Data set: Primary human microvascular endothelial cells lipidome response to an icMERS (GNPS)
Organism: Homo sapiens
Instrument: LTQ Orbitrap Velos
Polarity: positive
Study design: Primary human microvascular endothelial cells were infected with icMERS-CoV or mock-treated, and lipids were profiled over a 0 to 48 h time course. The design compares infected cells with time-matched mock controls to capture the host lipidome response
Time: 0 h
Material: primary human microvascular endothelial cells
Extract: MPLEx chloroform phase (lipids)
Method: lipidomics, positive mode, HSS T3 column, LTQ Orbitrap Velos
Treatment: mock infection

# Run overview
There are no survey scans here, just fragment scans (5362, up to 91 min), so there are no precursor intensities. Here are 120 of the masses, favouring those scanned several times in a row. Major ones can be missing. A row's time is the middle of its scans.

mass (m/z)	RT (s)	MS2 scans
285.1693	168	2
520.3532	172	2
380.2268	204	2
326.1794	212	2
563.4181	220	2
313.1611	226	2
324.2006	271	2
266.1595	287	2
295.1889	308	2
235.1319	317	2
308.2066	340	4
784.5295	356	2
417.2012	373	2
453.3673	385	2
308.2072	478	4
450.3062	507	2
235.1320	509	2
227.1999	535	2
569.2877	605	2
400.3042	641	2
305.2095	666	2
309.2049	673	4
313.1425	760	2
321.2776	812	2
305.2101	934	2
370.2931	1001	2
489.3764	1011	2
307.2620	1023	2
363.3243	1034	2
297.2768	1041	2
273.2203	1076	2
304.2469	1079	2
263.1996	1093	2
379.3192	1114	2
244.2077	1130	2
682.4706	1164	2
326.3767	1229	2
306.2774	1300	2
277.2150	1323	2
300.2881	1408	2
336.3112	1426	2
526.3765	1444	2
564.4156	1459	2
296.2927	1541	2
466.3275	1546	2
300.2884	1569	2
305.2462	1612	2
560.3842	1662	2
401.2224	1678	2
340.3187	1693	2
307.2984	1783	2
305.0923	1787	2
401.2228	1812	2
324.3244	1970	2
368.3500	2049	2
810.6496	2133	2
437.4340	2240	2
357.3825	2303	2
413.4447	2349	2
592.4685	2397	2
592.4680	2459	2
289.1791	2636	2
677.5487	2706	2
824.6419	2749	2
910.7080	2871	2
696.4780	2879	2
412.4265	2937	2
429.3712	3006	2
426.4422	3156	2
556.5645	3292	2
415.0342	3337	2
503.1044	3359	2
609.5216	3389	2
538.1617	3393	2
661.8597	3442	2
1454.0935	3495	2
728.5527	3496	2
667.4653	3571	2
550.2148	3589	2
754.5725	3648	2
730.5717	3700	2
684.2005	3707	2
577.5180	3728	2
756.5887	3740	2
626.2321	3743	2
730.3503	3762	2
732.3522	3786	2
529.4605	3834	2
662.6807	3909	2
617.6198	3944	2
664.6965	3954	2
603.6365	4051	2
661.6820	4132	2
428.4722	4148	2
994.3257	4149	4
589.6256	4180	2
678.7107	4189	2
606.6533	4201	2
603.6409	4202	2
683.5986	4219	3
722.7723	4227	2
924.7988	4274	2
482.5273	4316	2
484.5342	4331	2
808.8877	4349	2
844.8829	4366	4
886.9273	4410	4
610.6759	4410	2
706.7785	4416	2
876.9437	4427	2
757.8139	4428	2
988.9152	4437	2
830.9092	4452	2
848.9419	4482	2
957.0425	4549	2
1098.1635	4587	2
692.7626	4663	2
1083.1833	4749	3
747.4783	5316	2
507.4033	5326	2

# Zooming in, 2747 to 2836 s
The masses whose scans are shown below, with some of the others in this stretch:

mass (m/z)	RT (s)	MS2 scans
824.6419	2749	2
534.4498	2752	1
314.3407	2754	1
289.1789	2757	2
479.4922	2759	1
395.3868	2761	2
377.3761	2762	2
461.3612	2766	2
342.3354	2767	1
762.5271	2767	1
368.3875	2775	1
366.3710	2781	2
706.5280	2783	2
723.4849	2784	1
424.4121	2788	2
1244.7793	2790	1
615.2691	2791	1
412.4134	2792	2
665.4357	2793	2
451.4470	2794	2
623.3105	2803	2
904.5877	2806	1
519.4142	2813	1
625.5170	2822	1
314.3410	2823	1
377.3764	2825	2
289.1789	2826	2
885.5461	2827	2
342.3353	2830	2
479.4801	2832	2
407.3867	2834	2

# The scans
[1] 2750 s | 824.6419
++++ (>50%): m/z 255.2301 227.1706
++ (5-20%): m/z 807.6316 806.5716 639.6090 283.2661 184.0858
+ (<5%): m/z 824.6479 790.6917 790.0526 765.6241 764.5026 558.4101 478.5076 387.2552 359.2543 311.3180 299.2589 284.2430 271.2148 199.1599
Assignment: Ion formula C44H90NO12+; adduct and structure open. A better scan would help confirm this.

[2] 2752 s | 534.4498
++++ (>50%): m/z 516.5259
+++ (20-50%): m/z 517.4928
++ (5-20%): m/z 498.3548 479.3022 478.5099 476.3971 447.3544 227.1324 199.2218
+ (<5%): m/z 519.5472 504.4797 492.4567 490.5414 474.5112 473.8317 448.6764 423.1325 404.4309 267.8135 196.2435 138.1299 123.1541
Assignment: Best ion formula, uncertain: C33H60NO4+. A better scan would help confirm this. Some main peaks are unassigned, so the spectrum may be mixed.

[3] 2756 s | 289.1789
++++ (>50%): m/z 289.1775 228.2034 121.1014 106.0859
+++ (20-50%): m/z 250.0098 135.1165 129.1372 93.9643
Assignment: Best ion formula, uncertain: C18H25O3+. A better scan would help confirm this.

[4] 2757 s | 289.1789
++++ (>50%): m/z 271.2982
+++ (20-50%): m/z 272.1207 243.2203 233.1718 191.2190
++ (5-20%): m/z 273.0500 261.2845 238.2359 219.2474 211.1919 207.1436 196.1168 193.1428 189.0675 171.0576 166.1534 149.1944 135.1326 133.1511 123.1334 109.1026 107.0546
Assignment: Best ion formula, uncertain: C18H25O3+. A better scan would help confirm this. Some main peaks are unassigned, so the spectrum may be mixed.

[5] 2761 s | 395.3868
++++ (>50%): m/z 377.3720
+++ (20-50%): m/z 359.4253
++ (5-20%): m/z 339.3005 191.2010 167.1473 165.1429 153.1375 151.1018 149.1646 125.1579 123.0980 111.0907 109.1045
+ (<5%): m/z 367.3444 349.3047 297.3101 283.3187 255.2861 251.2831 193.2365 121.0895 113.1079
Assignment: Ion formula C26H51O2+; adduct and structure open. A better scan would help confirm this.

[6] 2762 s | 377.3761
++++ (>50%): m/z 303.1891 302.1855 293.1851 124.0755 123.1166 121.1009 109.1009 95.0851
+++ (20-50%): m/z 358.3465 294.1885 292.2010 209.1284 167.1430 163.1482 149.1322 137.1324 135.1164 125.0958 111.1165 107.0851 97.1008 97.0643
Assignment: Best ion formula, uncertain: C26H49O+.
Assigned peaks:
  m/z 167.1430 C11H19O+
  m/z 163.1482 C12H19+
  m/z 149.1322 C11H17+
  m/z 137.1324 C10H17+
  m/z 135.1164 C10H15+
  m/z 125.0958 C8H13O+
  m/z 123.1166 C9H15+
  m/z 121.1009 C9H13+
  m/z 111.1165 C8H15+
  m/z 109.1009 C8H13+
  m/z 107.0851 C8H11+
  m/z 97.1008 C7H13+
  m/z 97.0643 C6H9O+
  m/z 95.0851 C7H11+

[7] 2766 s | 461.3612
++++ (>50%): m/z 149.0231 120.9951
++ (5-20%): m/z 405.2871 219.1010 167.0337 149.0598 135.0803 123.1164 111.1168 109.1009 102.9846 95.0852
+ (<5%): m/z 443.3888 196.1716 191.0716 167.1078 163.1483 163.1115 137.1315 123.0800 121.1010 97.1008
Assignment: Best ion formula, uncertain: C29H49O4+. This spectrum alone may not be enough to confirm it.
Assigned peaks:
  m/z 219.1010 C13H15O3+
  m/z 167.0337 C8H7O4+
  m/z 163.1483 C12H19+
  m/z 149.0598 C9H9O2+
  m/z 149.0231 C8H5O3+
  m/z 137.1315 C10H17+
  m/z 135.0803 C9H11O+
  m/z 123.1164 C9H15+
  m/z 121.1010 C9H13+
  m/z 111.1168 C8H15+
  m/z 109.1009 C8H13+
  m/z 97.1008 C7H13+
  m/z 95.0852 C7H11+
Possible structures for C29H48O4 [M+H]+ (probability):
  1-O-decyl 2-O-undecyl benzene-1,2-dicarboxylate, CCCCCCCCCCCOC(=O)c1ccccc1C(=O)OCCCCCCCCCC (0.20)
  2-henicosoxycarbonylbenzoic acid, CCCCCCCCCCCCCCCCCCCCCOC(=O)c1ccccc1C(=O)O (0.07)
  2-O-heptan-2-yl 1-O-tetradecyl benzene-1,2-dicarboxylate, CCCCCCCCCCCCCCOC(=O)c1ccccc1C(=O)OC(C)CCCCC (0.03)
  something else (0.70)

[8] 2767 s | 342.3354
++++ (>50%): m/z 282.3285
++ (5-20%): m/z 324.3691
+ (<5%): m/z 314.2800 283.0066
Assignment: Ion formula C21H44NO2+; adduct and structure open.

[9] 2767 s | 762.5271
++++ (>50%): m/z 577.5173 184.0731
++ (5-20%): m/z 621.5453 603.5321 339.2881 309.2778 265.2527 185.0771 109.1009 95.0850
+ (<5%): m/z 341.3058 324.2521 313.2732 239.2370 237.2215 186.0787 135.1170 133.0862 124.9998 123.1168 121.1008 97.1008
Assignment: [M+H]+ of PS 34:1, C40H76NO10P (rule-based lipid annotation).
Assigned peaks:
  m/z 621.5453 C39H73O5+
  m/z 603.5321 C39H71O4+
  m/z 577.5173 C37H69O4+
  m/z 339.2881 C21H39O3+
  m/z 309.2778 C20H37O2+
  m/z 265.2527 C18H33O+
  m/z 121.1008 C9H13+
  m/z 109.1009 C8H13+
  m/z 95.0850 C7H11+

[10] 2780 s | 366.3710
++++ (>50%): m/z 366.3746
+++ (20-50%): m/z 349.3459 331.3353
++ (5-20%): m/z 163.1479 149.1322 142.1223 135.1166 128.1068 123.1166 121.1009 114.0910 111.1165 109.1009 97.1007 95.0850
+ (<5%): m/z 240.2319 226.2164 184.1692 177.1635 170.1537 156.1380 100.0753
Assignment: Likely formula C24H47NO ([M+H]+, ion C24H48NO+).
Assigned peaks:
  m/z 366.3746 C24H48NO+ precursor
  m/z 349.3459 C24H45O+
  m/z 331.3353 C24H43+
  m/z 240.2319 C15H30NO+
  m/z 226.2164 C14H28NO+
  m/z 184.1692 C11H22NO+
  m/z 177.1635 C13H21+
  m/z 170.1537 C10H20NO+
  m/z 163.1479 C12H19+
  m/z 156.1380 C9H18NO+
  m/z 149.1322 C11H17+
  m/z 142.1223 C8H16NO+
  m/z 135.1166 C10H15+
  m/z 128.1068 C7H14NO+
  m/z 123.1166 C9H15+
  m/z 121.1009 C9H13+
  m/z 114.0910 C6H12NO+
  m/z 111.1165 C8H15+
  m/z 109.1009 C8H13+
  m/z 100.0753 C5H10NO+
  m/z 97.1007 C7H13+
  m/z 95.0850 C7H11+

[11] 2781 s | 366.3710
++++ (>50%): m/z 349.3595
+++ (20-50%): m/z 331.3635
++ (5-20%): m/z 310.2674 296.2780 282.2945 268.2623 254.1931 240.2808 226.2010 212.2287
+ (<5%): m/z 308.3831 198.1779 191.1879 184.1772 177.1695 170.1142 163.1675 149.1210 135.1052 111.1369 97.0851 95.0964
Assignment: Ion formula C24H48NO+; adduct and structure open. A better scan would help confirm this. Some main peaks are unassigned, so the spectrum may be mixed.

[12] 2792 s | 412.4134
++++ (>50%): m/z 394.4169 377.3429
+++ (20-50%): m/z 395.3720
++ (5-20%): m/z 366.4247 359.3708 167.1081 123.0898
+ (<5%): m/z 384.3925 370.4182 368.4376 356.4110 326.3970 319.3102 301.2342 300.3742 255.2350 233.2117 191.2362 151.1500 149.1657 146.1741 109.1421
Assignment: Best ion formula, uncertain: C26H54NO2+. A better scan would help confirm this. Some main peaks are unassigned, so the spectrum may be mixed.

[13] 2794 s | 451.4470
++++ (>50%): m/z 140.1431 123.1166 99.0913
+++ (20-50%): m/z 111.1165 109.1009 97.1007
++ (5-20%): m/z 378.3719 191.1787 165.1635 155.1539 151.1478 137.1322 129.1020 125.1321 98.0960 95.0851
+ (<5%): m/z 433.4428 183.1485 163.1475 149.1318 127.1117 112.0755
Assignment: Low-mass fragments fit 165.1635 C12H21+, 155.1539 C9H19N2+, 151.1478 C11H19+, 140.1431 C9H18N+, 137.1322 C10H17+, 125.1321 C9H17+, 123.1166 C9H15+, 111.1165 C8H15+, 109.1009 C8H13+, 99.0913 C5H11N2+, 98.0960 C6H12N+, 97.1007 C7H13+, 95.0851 C7H11+. No confident formula. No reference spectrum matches.

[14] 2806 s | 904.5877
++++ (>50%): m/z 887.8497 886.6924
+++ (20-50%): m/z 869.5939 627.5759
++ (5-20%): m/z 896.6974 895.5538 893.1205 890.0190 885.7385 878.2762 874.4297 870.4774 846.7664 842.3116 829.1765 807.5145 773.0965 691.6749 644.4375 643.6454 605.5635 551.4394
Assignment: Best ion formula, uncertain: C47H87NO13P+. Some main peaks are unassigned, so the spectrum may be mixed.

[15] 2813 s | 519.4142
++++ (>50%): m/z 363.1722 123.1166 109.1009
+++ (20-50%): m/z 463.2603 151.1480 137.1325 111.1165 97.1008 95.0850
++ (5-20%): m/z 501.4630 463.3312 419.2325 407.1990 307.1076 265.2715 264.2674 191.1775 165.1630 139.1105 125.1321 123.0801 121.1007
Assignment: Low-mass fragments fit 165.1630 C12H21+, 151.1480 C11H19+, 137.1325 C10H17+, 125.1321 C9H17+, 123.1166 C9H15+, 121.1007 C9H13+, 111.1165 C8H15+, 109.1009 C8H13+, 97.1008 C7H13+, 95.0850 C7H11+. No confident formula. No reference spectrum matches.

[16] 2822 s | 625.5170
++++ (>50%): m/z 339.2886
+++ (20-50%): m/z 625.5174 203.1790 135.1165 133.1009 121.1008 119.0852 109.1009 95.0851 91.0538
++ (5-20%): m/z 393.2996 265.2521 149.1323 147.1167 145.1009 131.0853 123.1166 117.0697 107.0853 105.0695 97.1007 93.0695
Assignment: Likely formula C41H70O5 ([M+H-H2O]+, ion C41H69O4+). Likely class: Glycerolipids.
Assigned peaks:
  m/z 625.5174 C41H69O4+ precursor
  m/z 393.2996 C24H41O4+
  m/z 339.2886 C21H39O3+
  m/z 265.2521 C18H33O+
  m/z 203.1790 C15H23+
  m/z 149.1323 C11H17+
  m/z 147.1167 C11H15+
  m/z 145.1009 C11H13+
  m/z 135.1165 C10H15+
  m/z 133.1009 C10H13+
  m/z 131.0853 C10H11+
  m/z 123.1166 C9H15+
  m/z 121.1008 C9H13+
  m/z 119.0852 C9H11+
  m/z 117.0697 C9H9+
  m/z 109.1009 C8H13+
  m/z 107.0853 C8H11+
  m/z 105.0695 C8H9+
  m/z 97.1007 C7H13+
  m/z 95.0851 C7H11+
  m/z 93.0695 C7H9+
  m/z 91.0538 C7H7+

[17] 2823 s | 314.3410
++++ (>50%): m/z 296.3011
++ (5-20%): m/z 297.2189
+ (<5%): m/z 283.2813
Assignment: Best ion formula, uncertain: C20H44NO+. Some main peaks are unassigned, so the spectrum may be mixed.

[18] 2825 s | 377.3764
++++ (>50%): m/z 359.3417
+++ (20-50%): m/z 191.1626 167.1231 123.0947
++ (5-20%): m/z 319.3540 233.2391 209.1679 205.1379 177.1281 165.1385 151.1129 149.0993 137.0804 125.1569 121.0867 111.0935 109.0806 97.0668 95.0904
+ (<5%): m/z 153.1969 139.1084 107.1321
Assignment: Best ion formula, uncertain: C26H49O+. A better scan would help confirm this. Some main peaks are unassigned, so the spectrum may be mixed.

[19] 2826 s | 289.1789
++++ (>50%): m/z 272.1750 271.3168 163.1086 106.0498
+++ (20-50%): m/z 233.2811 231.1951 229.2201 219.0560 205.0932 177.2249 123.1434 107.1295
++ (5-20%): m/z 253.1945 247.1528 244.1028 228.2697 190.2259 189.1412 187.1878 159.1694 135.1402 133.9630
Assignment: Best ion formula, uncertain: C18H25O3+. A better scan would help confirm this. Some main peaks are unassigned, so the spectrum may be mixed.

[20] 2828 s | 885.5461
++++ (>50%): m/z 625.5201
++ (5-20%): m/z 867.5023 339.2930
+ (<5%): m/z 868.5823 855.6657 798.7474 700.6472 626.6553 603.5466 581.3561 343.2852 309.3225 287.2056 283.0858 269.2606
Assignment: Likely formula C47H81O13P ([M+H]+, ion C47H82O13P+).
Assigned peaks:
  m/z 625.5201 C41H69O4+
  m/z 343.2852 C20H39O4+

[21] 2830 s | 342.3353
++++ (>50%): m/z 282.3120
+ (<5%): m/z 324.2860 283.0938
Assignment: Ion formula C21H44NO2+; adduct and structure open. Some main peaks are unassigned, so the spectrum may be mixed.

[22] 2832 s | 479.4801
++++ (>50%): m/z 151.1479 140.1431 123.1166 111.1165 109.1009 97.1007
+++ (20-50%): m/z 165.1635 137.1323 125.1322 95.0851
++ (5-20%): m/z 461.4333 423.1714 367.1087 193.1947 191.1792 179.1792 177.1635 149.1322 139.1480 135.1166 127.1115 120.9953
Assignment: Low-mass fragments fit 165.1635 C12H21+, 151.1479 C11H19+, 149.1322 C11H17+, 140.1431 C9H18N+, 139.1480 C10H19+, 137.1323 C10H17+, 135.1166 C10H15+, 125.1322 C9H17+, 123.1166 C9H15+, 111.1165 C8H15+, 109.1009 C8H13+, 97.1007 C7H13+, 95.0851 C7H11+. No confident formula. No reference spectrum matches.

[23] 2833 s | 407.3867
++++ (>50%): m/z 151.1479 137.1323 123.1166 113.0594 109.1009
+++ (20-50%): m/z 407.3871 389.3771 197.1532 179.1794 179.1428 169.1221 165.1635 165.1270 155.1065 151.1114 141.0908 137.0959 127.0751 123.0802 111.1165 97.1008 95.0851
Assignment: Ion formula C27H51O2+; adduct and structure open.
Assigned peaks:
  m/z 407.3871 C27H51O2+ precursor
  m/z 389.3771 C27H49O+
  m/z 197.1532 C12H21O2+
  m/z 179.1794 C13H23+
  m/z 179.1428 C12H19O+
  m/z 169.1221 C10H17O2+
  m/z 165.1635 C12H21+
  m/z 165.1270 C11H17O+
  m/z 155.1065 C9H15O2+
  m/z 151.1479 C11H19+
  m/z 151.1114 C10H15O+
  m/z 141.0908 C8H13O2+
  m/z 137.1323 C10H17+
  m/z 137.0959 C9H13O+
  m/z 127.0751 C7H11O2+
  m/z 123.1166 C9H15+
  m/z 123.0802 C8H11O+
  m/z 113.0594 C6H9O2+
  m/z 111.1165 C8H15+
  m/z 109.1009 C8H13+
  m/z 97.1008 C7H13+
  m/z 95.0851 C7H11+

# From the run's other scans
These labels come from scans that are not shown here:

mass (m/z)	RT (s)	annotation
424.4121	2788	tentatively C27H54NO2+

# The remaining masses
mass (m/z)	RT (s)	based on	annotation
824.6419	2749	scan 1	probably C44H90NO12+
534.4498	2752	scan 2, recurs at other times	tentatively C33H60NO4+ (the spectrum may be mixed) (perhaps background, or a peak's tail)
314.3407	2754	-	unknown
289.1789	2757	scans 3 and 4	tentatively C18H25O3+
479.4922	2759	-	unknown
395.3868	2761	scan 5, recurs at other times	probably C26H51O2+ (perhaps background, or a peak's tail)
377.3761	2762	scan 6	tentatively C26H49O+
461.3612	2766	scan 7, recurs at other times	tentatively C29H49O4+ (perhaps background, or a peak's tail)
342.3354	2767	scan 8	C21H44NO2+
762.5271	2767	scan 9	PS 34:1, C40H76NO10P [M+H]+
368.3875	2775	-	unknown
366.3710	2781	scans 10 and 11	probably C24H47NO [M+H]+
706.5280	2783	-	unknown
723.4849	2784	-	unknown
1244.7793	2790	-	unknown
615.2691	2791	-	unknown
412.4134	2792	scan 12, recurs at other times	tentatively C26H54NO2+ (the spectrum may be mixed) (perhaps background, or a peak's tail)
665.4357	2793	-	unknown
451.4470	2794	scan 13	unknown
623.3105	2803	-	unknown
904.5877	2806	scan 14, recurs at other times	tentatively C47H87NO13P+ (the spectrum may be mixed) (perhaps background, or a peak's tail)
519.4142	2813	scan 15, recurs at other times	unknown (perhaps background, or a peak's tail)
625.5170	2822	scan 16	probably C41H70O5 [M+H-H2O]+
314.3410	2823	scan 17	tentatively C20H44NO+ (the spectrum may be mixed)
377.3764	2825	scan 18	tentatively C26H49O+ (the spectrum may be mixed)
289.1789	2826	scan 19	tentatively C18H25O3+ (the spectrum may be mixed)
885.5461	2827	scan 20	probably C47H81O13P [M+H]+
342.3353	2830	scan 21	probably C21H44NO2+ (the spectrum may be mixed)
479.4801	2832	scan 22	unknown
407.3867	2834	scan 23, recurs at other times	C27H51O2+ (perhaps background, or a peak's tail)